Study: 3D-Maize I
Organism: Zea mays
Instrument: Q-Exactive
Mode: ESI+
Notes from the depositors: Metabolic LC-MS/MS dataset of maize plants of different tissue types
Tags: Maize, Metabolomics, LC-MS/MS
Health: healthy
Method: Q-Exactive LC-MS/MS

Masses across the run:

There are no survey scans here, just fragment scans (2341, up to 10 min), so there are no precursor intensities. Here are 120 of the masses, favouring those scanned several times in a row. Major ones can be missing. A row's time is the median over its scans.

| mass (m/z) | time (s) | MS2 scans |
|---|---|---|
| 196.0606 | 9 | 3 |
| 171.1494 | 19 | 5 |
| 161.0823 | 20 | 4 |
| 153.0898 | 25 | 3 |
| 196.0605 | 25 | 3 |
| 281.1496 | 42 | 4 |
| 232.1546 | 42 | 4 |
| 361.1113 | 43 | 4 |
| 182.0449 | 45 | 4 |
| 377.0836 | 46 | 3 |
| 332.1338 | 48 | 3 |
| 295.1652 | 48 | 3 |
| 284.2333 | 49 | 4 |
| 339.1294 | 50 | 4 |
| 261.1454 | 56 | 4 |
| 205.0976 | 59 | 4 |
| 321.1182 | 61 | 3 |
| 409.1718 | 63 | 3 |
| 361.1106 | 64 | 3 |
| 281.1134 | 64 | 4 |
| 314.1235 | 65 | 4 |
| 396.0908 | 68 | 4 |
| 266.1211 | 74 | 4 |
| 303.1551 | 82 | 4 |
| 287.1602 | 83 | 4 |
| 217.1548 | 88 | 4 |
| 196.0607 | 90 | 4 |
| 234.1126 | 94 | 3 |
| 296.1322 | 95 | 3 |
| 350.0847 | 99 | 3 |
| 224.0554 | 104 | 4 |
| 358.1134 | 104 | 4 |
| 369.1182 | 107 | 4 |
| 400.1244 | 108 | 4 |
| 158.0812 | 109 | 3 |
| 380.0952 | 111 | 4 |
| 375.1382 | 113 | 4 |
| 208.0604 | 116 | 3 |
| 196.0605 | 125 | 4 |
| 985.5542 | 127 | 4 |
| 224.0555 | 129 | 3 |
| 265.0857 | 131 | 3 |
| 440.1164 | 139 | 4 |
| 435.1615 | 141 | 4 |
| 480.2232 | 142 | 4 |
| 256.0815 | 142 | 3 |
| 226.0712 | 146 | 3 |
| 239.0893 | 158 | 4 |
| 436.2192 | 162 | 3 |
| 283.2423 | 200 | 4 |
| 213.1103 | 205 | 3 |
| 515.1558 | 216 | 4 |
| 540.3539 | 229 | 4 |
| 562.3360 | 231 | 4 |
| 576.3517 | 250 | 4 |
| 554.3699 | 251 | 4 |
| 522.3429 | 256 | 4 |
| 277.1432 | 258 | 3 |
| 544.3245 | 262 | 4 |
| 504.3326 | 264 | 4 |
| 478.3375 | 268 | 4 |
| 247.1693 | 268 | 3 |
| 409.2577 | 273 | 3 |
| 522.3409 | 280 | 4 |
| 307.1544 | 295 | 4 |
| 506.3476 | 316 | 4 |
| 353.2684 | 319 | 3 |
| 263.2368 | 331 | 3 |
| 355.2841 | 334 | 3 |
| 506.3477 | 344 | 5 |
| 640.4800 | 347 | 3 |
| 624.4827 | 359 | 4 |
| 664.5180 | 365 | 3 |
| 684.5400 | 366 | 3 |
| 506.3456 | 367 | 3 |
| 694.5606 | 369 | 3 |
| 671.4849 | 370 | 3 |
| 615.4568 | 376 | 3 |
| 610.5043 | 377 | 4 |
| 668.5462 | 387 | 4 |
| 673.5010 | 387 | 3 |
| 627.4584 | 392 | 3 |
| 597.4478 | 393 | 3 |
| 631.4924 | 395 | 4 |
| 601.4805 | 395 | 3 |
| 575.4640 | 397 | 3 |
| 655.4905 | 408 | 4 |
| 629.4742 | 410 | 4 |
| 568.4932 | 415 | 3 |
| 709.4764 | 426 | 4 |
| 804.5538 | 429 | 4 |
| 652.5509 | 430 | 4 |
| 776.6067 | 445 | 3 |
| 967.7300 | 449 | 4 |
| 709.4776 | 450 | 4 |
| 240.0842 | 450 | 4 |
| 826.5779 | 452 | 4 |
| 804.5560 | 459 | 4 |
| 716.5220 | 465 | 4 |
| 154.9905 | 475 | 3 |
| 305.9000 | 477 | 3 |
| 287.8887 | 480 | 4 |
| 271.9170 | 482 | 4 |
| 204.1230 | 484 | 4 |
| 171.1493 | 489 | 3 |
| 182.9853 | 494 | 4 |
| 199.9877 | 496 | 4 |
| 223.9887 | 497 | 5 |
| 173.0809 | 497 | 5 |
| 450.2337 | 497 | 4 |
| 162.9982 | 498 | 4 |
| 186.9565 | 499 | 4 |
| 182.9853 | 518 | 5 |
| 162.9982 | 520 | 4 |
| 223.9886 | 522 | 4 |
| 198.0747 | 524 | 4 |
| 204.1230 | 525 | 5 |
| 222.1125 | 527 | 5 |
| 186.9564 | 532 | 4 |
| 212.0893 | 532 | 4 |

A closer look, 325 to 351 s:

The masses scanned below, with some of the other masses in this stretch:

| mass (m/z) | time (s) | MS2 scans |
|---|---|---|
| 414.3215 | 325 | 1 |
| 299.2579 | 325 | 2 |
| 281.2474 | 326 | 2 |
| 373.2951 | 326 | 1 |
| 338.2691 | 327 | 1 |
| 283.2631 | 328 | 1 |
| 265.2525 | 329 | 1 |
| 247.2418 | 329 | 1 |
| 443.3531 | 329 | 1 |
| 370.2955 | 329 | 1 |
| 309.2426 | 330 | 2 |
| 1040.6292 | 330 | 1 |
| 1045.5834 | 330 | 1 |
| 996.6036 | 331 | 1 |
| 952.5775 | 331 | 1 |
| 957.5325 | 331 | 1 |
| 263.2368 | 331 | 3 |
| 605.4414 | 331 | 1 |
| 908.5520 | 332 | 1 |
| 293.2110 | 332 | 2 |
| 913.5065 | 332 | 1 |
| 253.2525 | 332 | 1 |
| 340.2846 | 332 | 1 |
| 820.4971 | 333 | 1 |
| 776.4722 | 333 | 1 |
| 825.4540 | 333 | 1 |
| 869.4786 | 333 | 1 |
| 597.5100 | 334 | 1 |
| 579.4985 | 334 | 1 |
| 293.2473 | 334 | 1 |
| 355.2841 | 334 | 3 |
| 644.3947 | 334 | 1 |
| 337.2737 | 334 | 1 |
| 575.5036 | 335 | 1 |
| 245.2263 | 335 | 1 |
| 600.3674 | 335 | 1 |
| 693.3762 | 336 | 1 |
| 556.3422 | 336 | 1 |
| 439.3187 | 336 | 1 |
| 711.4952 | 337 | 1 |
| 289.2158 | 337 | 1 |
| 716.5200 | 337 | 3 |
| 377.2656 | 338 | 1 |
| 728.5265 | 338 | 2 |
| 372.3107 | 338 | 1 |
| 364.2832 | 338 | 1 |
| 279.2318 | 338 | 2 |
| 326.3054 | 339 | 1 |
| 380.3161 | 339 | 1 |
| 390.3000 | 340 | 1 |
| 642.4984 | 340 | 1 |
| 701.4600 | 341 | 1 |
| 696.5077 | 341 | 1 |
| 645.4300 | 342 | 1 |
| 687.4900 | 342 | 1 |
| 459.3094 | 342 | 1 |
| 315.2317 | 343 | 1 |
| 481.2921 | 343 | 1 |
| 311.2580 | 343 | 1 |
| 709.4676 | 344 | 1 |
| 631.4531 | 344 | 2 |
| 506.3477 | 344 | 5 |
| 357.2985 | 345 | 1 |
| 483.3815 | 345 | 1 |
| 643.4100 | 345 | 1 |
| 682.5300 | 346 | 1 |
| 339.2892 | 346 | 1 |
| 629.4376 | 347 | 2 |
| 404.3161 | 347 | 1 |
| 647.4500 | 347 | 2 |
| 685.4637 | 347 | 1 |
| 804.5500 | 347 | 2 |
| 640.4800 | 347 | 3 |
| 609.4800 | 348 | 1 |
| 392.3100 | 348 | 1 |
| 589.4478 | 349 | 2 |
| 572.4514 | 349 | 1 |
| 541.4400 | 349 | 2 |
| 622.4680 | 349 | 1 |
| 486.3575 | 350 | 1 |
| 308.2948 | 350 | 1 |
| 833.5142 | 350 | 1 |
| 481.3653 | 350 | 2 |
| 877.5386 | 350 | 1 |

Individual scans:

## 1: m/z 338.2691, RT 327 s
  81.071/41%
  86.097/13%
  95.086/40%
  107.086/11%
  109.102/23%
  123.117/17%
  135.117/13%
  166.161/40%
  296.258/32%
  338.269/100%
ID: The ion is C20H36NO3+.
Assigned peaks:
  338.269: C20H36NO3+ precursor
  296.258: C18H34NO2+ (loss of C2H2O)
  135.117: C10H15+
  109.102: C8H13+
  107.086: C8H11+
  95.086: C7H11+
  86.097: C5H12N+
  81.071: C6H9+

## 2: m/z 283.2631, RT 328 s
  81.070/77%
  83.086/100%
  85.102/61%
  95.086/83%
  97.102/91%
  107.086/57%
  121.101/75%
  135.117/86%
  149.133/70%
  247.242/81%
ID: The ion is C18H35O2+.
Assigned peaks:
  247.242: C18H31+ (loss of 2 H2O)
  149.133: C11H17+
  135.117: C10H15+
  107.086: C8H11+
  97.102: C7H13+
  95.086: C7H11+
  85.102: C6H13+
  83.086: C6H11+
  81.070: C6H9+

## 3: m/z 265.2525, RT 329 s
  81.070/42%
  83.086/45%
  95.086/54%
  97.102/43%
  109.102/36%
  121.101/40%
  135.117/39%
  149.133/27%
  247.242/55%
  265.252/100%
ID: The ion is C18H33O+.
Assigned peaks:
  265.252: C18H33O+ precursor
  247.242: C18H31+ (loss of H2O)
  149.133: C11H17+
  135.117: C10H15+
  109.102: C8H13+
  97.102: C7H13+
  95.086: C7H11+
  83.086: C6H11+
  81.070: C6H9+

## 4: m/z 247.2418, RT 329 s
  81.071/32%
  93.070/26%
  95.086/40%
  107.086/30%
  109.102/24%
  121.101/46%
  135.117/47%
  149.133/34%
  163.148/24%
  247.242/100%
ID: The ion is C18H31+.
Assigned peaks:
  247.242: C18H31+ precursor
  163.148: C12H19+ (loss of C6H12)
  149.133: C11H17+ (loss of C7H14)
  135.117: C10H15+
  109.102: C8H13+
  107.086: C8H11+
  95.086: C7H11+
  93.070: C7H9+
  81.071: C6H9+

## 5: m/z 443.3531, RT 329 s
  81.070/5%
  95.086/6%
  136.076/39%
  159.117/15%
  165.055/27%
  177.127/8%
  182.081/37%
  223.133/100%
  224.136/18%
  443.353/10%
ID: By mass alone: 159.117 C12H15+, 136.076 C8H10NO+, 95.086 C7H11+. Often a marker: 136.076 (tyrosine immonium); isomers are possible.

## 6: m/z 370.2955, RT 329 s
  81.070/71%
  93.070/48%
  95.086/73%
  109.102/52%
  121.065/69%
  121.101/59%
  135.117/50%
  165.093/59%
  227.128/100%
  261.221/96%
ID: The ion is C21H40NO4+.
Assigned peaks:
  261.221: C18H29O+
  227.128: C12H19O4+
  135.117: C10H15+
  121.065: C8H9O+
  109.102: C8H13+
  95.086: C7H11+
  93.070: C7H9+
  81.070: C6H9+

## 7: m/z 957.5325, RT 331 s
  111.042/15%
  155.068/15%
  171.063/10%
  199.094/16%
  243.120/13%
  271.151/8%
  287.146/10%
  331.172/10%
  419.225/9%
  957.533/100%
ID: Not annotated.

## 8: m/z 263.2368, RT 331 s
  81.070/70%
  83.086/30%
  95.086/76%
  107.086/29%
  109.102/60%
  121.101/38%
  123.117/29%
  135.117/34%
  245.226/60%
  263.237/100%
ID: The ion is C18H31O+.
Assigned peaks:
  263.237: C18H31O+ precursor
  245.226: C18H29+ (loss of H2O)
  135.117: C10H15+
  109.102: C8H13+
  107.086: C8H11+
  95.086: C7H11+
  83.086: C6H11+
  81.070: C6H9+

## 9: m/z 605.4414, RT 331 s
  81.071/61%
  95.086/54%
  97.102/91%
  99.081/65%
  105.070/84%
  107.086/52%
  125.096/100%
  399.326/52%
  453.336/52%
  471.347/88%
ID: Likely formula C36H60O7 ([M+H]+, ion C36H61O7+).
Assigned peaks:
  471.347: C30H47O4+
  399.326: C27H43O2+
  125.096: C8H13O+
  107.086: C8H11+
  105.070: C8H9+
  99.081: C6H11O+
  97.102: C7H13+
  95.086: C7H11+
  81.071: C6H9+

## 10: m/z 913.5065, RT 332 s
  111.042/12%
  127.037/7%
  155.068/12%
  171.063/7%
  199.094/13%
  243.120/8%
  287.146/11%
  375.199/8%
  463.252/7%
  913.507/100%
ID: No confident match or formula.

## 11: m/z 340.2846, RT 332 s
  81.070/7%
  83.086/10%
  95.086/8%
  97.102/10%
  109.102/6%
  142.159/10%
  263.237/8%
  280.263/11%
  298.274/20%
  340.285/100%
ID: The ion is C20H38NO3+.
Assigned peaks:
  340.285: C20H38NO3+ precursor
  298.274: C18H36NO2+ (loss of C2H2O)
  280.263: C18H34NO+ (loss of C2H4O2)
  263.237: C18H31O+ (loss of C2H7NO2)
  142.159: C9H20N+
  109.102: C8H13+
  97.102: C7H13+
  95.086: C7H11+
  83.086: C6H11+
  81.070: C6H9+

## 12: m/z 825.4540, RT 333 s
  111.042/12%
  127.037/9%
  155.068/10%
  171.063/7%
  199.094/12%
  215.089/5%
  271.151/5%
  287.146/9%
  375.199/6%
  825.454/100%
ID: Unknown.

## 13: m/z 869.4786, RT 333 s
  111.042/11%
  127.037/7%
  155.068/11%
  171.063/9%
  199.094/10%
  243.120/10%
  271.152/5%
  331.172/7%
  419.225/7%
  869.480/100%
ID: No confident match or formula.

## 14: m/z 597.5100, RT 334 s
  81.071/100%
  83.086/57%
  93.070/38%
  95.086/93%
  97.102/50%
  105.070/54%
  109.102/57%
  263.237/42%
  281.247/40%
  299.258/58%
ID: The ion is C36H69O6+.
Assigned peaks:
  299.258: C18H35O3+
  281.247: C18H33O2+
  263.237: C18H31O+
  109.102: C8H13+
  105.070: C8H9+
  97.102: C7H13+
  95.086: C7H11+
  93.070: C7H9+
  83.086: C6H11+
  81.071: C6H9+

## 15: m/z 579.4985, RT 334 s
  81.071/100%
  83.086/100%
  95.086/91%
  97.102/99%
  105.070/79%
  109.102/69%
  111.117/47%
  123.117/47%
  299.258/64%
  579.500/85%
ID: The ion is C36H67O5+. This ion alone may not settle the call.
Assigned peaks:
  579.500: C36H67O5+ precursor
  299.258: C18H35O3+
  111.117: C8H15+
  109.102: C8H13+
  105.070: C8H9+
  97.102: C7H13+
  95.086: C7H11+
  83.086: C6H11+
  81.071: C6H9+

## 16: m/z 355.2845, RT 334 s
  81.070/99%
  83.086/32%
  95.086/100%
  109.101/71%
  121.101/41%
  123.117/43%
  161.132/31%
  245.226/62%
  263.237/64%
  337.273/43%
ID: Likely formula C21H38O4 ([M+H]+, ion C21H39O4+).
Assigned peaks:
  337.273: C21H37O3+ (loss of H2O)
  263.237: C18H31O+ (loss of C3H8O3)
  245.226: C18H29+
  161.132: C12H17+
  109.101: C8H13+
  95.086: C7H11+
  83.086: C6H11+
  81.070: C6H9+

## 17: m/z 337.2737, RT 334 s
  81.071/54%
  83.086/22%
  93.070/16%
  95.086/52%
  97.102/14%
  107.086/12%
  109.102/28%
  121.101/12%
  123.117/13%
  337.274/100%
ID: Elutes with scan 16, and the two masses fit one molecule, C21H38O4, as [M+H]+ there and [M+H-H2O]+ here. That would make the ion C21H37O3+.
Assigned peaks:
  337.274: C21H37O3+ precursor
  109.102: C8H13+
  107.086: C8H11+
  97.102: C7H13+
  95.086: C7H11+
  93.070: C7H9+
  83.086: C6H11+
  81.071: C6H9+

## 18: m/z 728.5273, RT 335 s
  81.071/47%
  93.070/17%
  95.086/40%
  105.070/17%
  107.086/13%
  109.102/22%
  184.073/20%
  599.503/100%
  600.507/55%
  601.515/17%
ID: By mass alone: 109.102 C8H13+, 107.086 C8H11+, 105.070 C8H9+, 95.086 C7H11+, 93.070 C7H9+, 81.071 C6H9+.

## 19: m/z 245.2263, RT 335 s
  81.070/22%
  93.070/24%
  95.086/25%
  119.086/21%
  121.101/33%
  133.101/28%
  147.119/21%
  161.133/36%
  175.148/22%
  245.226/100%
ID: The ion is C18H29+.
Assigned peaks:
  245.226: C18H29+ precursor
  175.148: C13H19+ (loss of C5H10)
  161.133: C12H17+ (loss of C6H12)
  133.101: C10H13+
  119.086: C9H11+
  95.086: C7H11+
  93.070: C7H9+
  81.070: C6H9+
Structure candidates for C18H30O [M+H-H2O]+, most likely first:
  0.44 octadeca-7,9,12,15-tetraen-6-ol, CCC=CCC=CCC=CC=CC(O)CCCCC
  0.06 octadeca-3,6,10,12-tetraen-9-ol, CCC=CCC=CCC(O)C=CC=CCCCCC
  0.04 octadeca-4,6,9,12-tetraen-3-ol, CCCCCC=CCC=CCC=CC=CC(O)CC
  0.46 not listed

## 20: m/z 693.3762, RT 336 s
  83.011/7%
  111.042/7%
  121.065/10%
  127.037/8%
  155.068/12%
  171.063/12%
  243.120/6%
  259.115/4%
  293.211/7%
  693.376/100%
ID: By mass alone: 121.065 C8H9O+. Candidate ion formulas, none certain: C42H54NaO7+ 0.09.

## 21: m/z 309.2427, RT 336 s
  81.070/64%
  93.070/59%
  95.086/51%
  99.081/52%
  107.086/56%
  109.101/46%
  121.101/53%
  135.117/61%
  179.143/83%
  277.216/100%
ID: Tentatively the lipid FA 18:3;O methyl ester (C19H32O3, [M+H]+).
Assigned peaks:
  277.216: C18H29O2+ (loss of CH4O)
  179.143: C12H19O+
  135.117: C10H15+
  109.101: C8H13+
  107.086: C8H11+
  99.081: C6H11O+
  95.086: C7H11+
  93.070: C7H9+
  81.070: C6H9+

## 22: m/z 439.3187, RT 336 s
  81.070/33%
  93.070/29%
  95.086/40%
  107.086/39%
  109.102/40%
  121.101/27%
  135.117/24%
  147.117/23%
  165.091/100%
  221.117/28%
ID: Level 4: C29H42O3 | [M+H]+.
Assigned peaks:
  221.117: C13H17O3+
  165.091: C10H13O2+
  147.117: C11H15+
  135.117: C10H15+
  109.102: C8H13+
  107.086: C8H11+
  95.086: C7H11+
  93.070: C7H9+
  81.070: C6H9+

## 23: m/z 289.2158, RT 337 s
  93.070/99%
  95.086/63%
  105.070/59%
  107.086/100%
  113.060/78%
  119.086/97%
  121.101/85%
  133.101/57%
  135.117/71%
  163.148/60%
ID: The ion is C19H29O2+.
Assigned peaks:
  163.148: C12H19+
  135.117: C10H15+
  133.101: C10H13+
  119.086: C9H11+
  113.060: C6H9O2+
  107.086: C8H11+
  105.070: C8H9+
  95.086: C7H11+
  93.070: C7H9+

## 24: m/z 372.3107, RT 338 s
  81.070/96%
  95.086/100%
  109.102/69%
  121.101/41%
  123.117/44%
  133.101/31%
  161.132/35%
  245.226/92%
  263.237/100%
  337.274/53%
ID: Appears at about the same time as scan 16, and together they fit one molecule, C21H38O4, as [M+H]+ there and [M+NH4]+ here. MG 18:2, C21H38O4, [M+NH4]+ (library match). The chain is known only by its carbons and double bonds.
Assigned peaks:
  337.274: C21H37O3+ (loss of H2O + NH3)
  263.237: C18H31O+
  245.226: C18H29+
  161.132: C12H17+
  133.101: C10H13+
  109.102: C8H13+
  95.086: C7H11+
  81.070: C6H9+

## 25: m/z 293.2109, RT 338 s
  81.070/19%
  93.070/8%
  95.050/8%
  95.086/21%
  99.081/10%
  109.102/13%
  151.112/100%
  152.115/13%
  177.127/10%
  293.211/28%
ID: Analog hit: FA 18:3;O | [M+H-H2O]+ | delta +15.9949 | +O. Ion formula C18H29O3+. Treat the relationship as a lead only.
Assigned peaks:
  293.211: C18H29O3+ precursor
  177.127: C12H17O+
  151.112: C10H15O+
  109.102: C8H13+
  99.081: C6H11O+
  95.086: C7H11+
  95.050: C6H7O+
  93.070: C7H9+
  81.070: C6H9+

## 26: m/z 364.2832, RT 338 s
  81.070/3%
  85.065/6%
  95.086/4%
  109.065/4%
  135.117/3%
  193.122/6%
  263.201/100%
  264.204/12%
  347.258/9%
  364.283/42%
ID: Candidate ion formulas, none certain: C22H38NO3+ 0.66. If C22H38NO3+: peaks explained: 347.258 C22H35O3+, 263.201 C17H27O2+, 193.122 C12H17O2+, 109.065 C7H9O+, 95.086 C7H11+, 85.065 C5H9O+.

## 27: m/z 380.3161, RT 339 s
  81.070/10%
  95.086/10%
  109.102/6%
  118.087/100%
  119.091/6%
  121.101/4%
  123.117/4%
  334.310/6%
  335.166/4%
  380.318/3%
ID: C23H41NO3, seen as [M+H]+: FA 18:2 amide of valine.
Assigned peaks:
  380.318: C23H42NO3+ precursor
  334.310: C22H40NO+ (loss of CH2O2)
  118.087: C5H12NO2+
  109.102: C8H13+
  95.086: C7H11+
  81.070: C6H9+

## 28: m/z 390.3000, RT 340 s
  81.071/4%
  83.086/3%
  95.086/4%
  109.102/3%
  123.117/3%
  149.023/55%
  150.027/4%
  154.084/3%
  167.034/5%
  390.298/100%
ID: Candidate ion formulas, none certain: C24H40NO3+ 0.84. Top candidate: [M+H]+ of C24H39NO3. If C24H40NO3+: fragment formulas: 149.023 C8H5O3+, 109.102 C8H13+, 95.086 C7H11+, 83.086 C6H11+, 81.071 C6H9+.

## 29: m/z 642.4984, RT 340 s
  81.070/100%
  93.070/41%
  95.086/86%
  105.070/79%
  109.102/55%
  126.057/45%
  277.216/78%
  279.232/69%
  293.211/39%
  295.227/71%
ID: By mass alone: 109.102 C8H13+, 105.070 C8H9+, 95.086 C7H11+, 93.070 C7H9+, 81.070 C6H9+.

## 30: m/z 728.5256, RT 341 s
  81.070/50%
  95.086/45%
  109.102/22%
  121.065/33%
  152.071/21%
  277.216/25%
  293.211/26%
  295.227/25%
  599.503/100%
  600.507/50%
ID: Tentative composition C40H75NO8P+.
Assigned peaks:
  599.503: C39H67O4+
  295.227: C18H31O3+
  293.211: C18H29O3+
  277.216: C18H29O2+
  152.071: C8H10NO2+
  121.065: C8H9O+
  109.102: C8H13+
  95.086: C7H11+
  81.070: C6H9+
Structure candidates for C40H71O8P [M+NH4]+, most likely first:
  0.13 CCCCCC=CCC=CCCCCCCCC(=O)OCC(COP(=O)(O)OC)OC(=O)CCCCCCCC=CCC=CCCCCC
  0.87 not listed

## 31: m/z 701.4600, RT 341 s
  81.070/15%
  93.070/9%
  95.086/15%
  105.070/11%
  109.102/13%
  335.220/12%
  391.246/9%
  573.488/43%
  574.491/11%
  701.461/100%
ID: By mass alone: 109.102 C8H13+, 105.070 C8H9+, 95.086 C7H11+, 93.070 C7H9+, 81.070 C6H9+. Candidate ion formulas, none certain: C39H66NaO9+ 0.24.

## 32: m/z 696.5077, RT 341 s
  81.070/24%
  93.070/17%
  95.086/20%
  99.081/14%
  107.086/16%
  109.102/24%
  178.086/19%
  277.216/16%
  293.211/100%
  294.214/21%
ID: By mass alone: 109.102 C8H13+, 107.086 C8H11+, 99.081 C6H11O+, 95.086 C7H11+, 93.070 C7H9+, 81.070 C6H9+.

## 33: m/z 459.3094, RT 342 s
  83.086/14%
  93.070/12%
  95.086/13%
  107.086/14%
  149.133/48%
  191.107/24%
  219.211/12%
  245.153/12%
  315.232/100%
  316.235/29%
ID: Tentatively Chaxine B, CC(C)C(C)C=CC(C)C1CCC2C(=CC(=O)OC3(C)CCC(O)CC3=O)C(=O)CCC21C or a related isomer (C28H42O5, [M+H]+).
Assigned peaks:
  315.232: C21H31O2+
  245.153: C16H21O2+
  219.211: C16H27+
  191.107: C12H15O2+
  149.133: C11H17+
  107.086: C8H11+
  95.086: C7H11+
  93.070: C7H9+
  83.086: C6H11+
Structure candidates for C28H42O5 [M+H]+, most likely first:
  0.41 Chaxine B, CC(C)C(C)C=CC(C)C1CCC2C(=CC(=O)OC3(C)CCC(O)CC3=O)C(=O)CCC21C
  0.16 CC(C)C(C)C=CC(C)C1CCC2C(=CC(=O)OC3CCC(C)(O)C(=O)C3)C(=O)CCC21C
  0.43 not listed

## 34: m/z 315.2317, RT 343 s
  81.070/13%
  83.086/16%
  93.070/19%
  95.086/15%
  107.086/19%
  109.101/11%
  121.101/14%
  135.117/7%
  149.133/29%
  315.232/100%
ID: The ion is C21H31O2+.
Assigned peaks:
  315.232: C21H31O2+ precursor
  149.133: C11H17+
  135.117: C10H15+
  109.101: C8H13+
  107.086: C8H11+
  95.086: C7H11+
  93.070: C7H9+
  83.086: C6H11+
  81.070: C6H9+

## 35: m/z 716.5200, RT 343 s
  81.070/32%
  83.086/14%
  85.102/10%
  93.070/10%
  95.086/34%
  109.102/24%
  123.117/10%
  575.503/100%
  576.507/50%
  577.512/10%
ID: The ion is C39H75NO8P+.
Assigned peaks:
  575.503: C37H67O4+
  109.102: C8H13+
  95.086: C7H11+
  93.070: C7H9+
  85.102: C6H13+
  83.086: C6H11+
  81.070: C6H9+

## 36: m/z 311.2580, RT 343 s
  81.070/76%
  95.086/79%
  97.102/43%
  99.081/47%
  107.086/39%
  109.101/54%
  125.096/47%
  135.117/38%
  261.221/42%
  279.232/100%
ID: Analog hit: FA 18:2;O | [M+H]+ | delta +14.0157 | +CH2. Formula C19H34O3, [M+H]+. Suggests one more CH2 (methylated form or homolog). The formula is firmer than the structure.
Assigned peaks:
  279.232: C18H31O2+ (loss of CH4O)
  261.221: C18H29O+
  135.117: C10H15+
  125.096: C8H13O+
  109.101: C8H13+
  107.086: C8H11+
  99.081: C6H11O+
  97.102: C7H13+
  95.086: C7H11+
  81.070: C6H9+

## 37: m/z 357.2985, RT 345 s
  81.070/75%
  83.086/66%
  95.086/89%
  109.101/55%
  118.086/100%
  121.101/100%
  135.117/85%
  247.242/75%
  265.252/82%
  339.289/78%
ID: The ion is C21H41O4+. Likely class: Glycerolipids.
Assigned peaks:
  339.289: C21H39O3+ (loss of H2O)
  265.252: C18H33O+ (loss of C3H8O3)
  247.242: C18H31+
  135.117: C10H15+
  109.101: C8H13+
  95.086: C7H11+
  83.086: C6H11+
  81.070: C6H9+

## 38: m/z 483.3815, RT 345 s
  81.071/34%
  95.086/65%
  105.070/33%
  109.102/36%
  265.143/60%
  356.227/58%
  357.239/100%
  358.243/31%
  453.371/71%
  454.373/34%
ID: Mass differences fit CH2O to 453.371. By mass alone: 109.102 C8H13+, 105.070 C8H9+, 95.086 C7H11+.

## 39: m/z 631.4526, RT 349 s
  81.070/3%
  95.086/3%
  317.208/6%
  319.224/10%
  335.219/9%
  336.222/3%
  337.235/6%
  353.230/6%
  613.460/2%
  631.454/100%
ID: Likely formula C36H64O7 ([M+Na]+, ion C36H64NaO7+). Likely class: Fatty Acyls.
Assigned peaks:
  631.454: C36H64NaO7+ precursor
  353.230: C18H34NaO5+
  337.235: C18H34NaO4+
  335.219: C18H32NaO4+
  319.224: C18H32NaO3+
  317.208: C18H30NaO3+
  95.086: C7H11+
  81.070: C6H9+

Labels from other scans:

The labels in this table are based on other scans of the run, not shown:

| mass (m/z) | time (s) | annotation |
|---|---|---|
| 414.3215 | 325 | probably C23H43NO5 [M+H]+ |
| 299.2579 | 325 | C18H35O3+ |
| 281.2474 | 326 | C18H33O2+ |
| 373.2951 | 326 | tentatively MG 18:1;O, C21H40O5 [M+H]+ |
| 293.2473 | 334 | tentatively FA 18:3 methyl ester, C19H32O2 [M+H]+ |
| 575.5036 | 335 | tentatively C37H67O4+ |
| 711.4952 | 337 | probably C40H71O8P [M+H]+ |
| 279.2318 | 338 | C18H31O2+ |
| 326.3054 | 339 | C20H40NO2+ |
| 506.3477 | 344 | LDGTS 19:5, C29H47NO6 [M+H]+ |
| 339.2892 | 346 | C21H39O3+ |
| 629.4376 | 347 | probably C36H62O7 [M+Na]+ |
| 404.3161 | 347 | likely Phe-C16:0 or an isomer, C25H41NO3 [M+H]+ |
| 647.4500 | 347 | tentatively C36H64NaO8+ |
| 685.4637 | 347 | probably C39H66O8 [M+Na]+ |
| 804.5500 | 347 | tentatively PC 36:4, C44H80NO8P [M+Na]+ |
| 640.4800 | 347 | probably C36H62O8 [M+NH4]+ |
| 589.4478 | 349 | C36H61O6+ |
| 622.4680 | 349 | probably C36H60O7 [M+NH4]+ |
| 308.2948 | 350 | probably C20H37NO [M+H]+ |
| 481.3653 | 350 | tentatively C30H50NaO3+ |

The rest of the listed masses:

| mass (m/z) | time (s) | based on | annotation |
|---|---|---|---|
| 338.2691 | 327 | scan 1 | C20H36NO3+ |
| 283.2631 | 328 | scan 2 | C18H35O2+ |
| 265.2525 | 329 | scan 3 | C18H33O+ |
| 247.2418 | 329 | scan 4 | C18H31+ |
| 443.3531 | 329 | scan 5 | unknown |
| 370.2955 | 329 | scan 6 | C21H40NO4+ |
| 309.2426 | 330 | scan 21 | tentatively FA 18:3;O methyl ester, C19H32O3 [M+H]+ |
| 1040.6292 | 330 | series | probably an ethoxylated polymer, in a series with steps of C2H4O |
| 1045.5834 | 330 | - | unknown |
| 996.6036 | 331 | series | probably an ethoxylated polymer, in a series with steps of C2H4O |
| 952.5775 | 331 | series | probably an ethoxylated polymer, in a series with steps of C2H4O |
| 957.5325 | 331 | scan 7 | unknown |
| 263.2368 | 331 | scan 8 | C18H31O+ |
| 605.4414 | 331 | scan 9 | probably C36H60O7 [M+H]+ |
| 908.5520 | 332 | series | probably an ethoxylated polymer, in a series with steps of C2H4O |
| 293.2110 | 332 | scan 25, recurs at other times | C18H29O3+ (perhaps background, or a peak's tail) |
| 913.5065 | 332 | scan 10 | unknown |
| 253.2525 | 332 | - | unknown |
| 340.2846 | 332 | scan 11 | C20H38NO3+ |
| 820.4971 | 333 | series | probably an ethoxylated polymer, in a series with steps of C2H4O |
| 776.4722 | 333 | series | probably an ethoxylated polymer, in a series with steps of C2H4O |
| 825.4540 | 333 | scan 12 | unknown |
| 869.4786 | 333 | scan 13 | unknown |
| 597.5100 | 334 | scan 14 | C36H69O6+ |
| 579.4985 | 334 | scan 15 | probably C36H67O5+ |
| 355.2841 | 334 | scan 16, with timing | probably [M+H]+ of the molecule that gives 372.3107 (putatively MG 18:2) |
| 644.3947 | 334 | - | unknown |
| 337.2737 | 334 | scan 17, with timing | probably [M+H-H2O]+ of the molecule that gives 372.3107 (putatively MG 18:2) |
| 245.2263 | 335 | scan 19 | C18H29+ |
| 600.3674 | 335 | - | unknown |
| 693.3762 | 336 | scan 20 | unknown |
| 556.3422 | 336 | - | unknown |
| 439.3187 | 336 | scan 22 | probably C29H42O3 [M+H]+ |
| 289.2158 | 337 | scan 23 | C19H29O2+ |
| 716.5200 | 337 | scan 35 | C39H75NO8P+ |
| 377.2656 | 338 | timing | probably [M+Na]+ of the molecule that gives 372.3107 (putatively MG 18:2) |
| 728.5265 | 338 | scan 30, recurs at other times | tentatively C40H75NO8P+ (perhaps background, or a peak's tail) |
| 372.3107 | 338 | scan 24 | putatively MG 18:2, C21H38O4 [M+NH4]+ |
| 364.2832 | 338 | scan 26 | unknown |
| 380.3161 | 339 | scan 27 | putatively FA 18:2 amide of valine, C23H41NO3 [M+H]+ |
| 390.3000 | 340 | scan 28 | unknown |
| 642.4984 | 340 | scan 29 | unknown |
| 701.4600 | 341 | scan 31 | unknown |
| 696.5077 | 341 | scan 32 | unknown |
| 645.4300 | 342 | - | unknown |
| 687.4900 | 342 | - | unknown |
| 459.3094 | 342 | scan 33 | tentatively Chaxine B or an isomer, C28H42O5 [M+H]+ |
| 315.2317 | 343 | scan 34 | C21H31O2+ |
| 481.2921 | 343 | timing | probably [M+Na]+ of the molecule that gives 459.3094 (tentatively Chaxine B or an isomer) |
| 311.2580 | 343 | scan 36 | probably C19H34O3 [M+H]+ |
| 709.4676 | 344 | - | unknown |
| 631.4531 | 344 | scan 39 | probably C36H64O7 [M+Na]+ |
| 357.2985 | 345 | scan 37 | C21H41O4+ |
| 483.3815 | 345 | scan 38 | unknown |
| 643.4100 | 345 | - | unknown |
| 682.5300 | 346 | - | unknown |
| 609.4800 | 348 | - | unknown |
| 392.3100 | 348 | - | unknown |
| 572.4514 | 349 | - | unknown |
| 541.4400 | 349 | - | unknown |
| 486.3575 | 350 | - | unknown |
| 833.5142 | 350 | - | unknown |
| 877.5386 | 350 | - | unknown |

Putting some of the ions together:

- At 338 s, 4 masses probably come from one molecule, putatively MG 18:2 (C21H38O4): 372.3107 [M+NH4]+, 355.2841 [M+H]+, 377.2656 [M+Na]+ and 337.2737 [M+H-H2O]+.
- At 342 s, 2 masses probably come from one molecule, tentatively Chaxine B or an isomer (C28H42O5): 459.3094 [M+H]+ and 481.2921 [M+Na]+.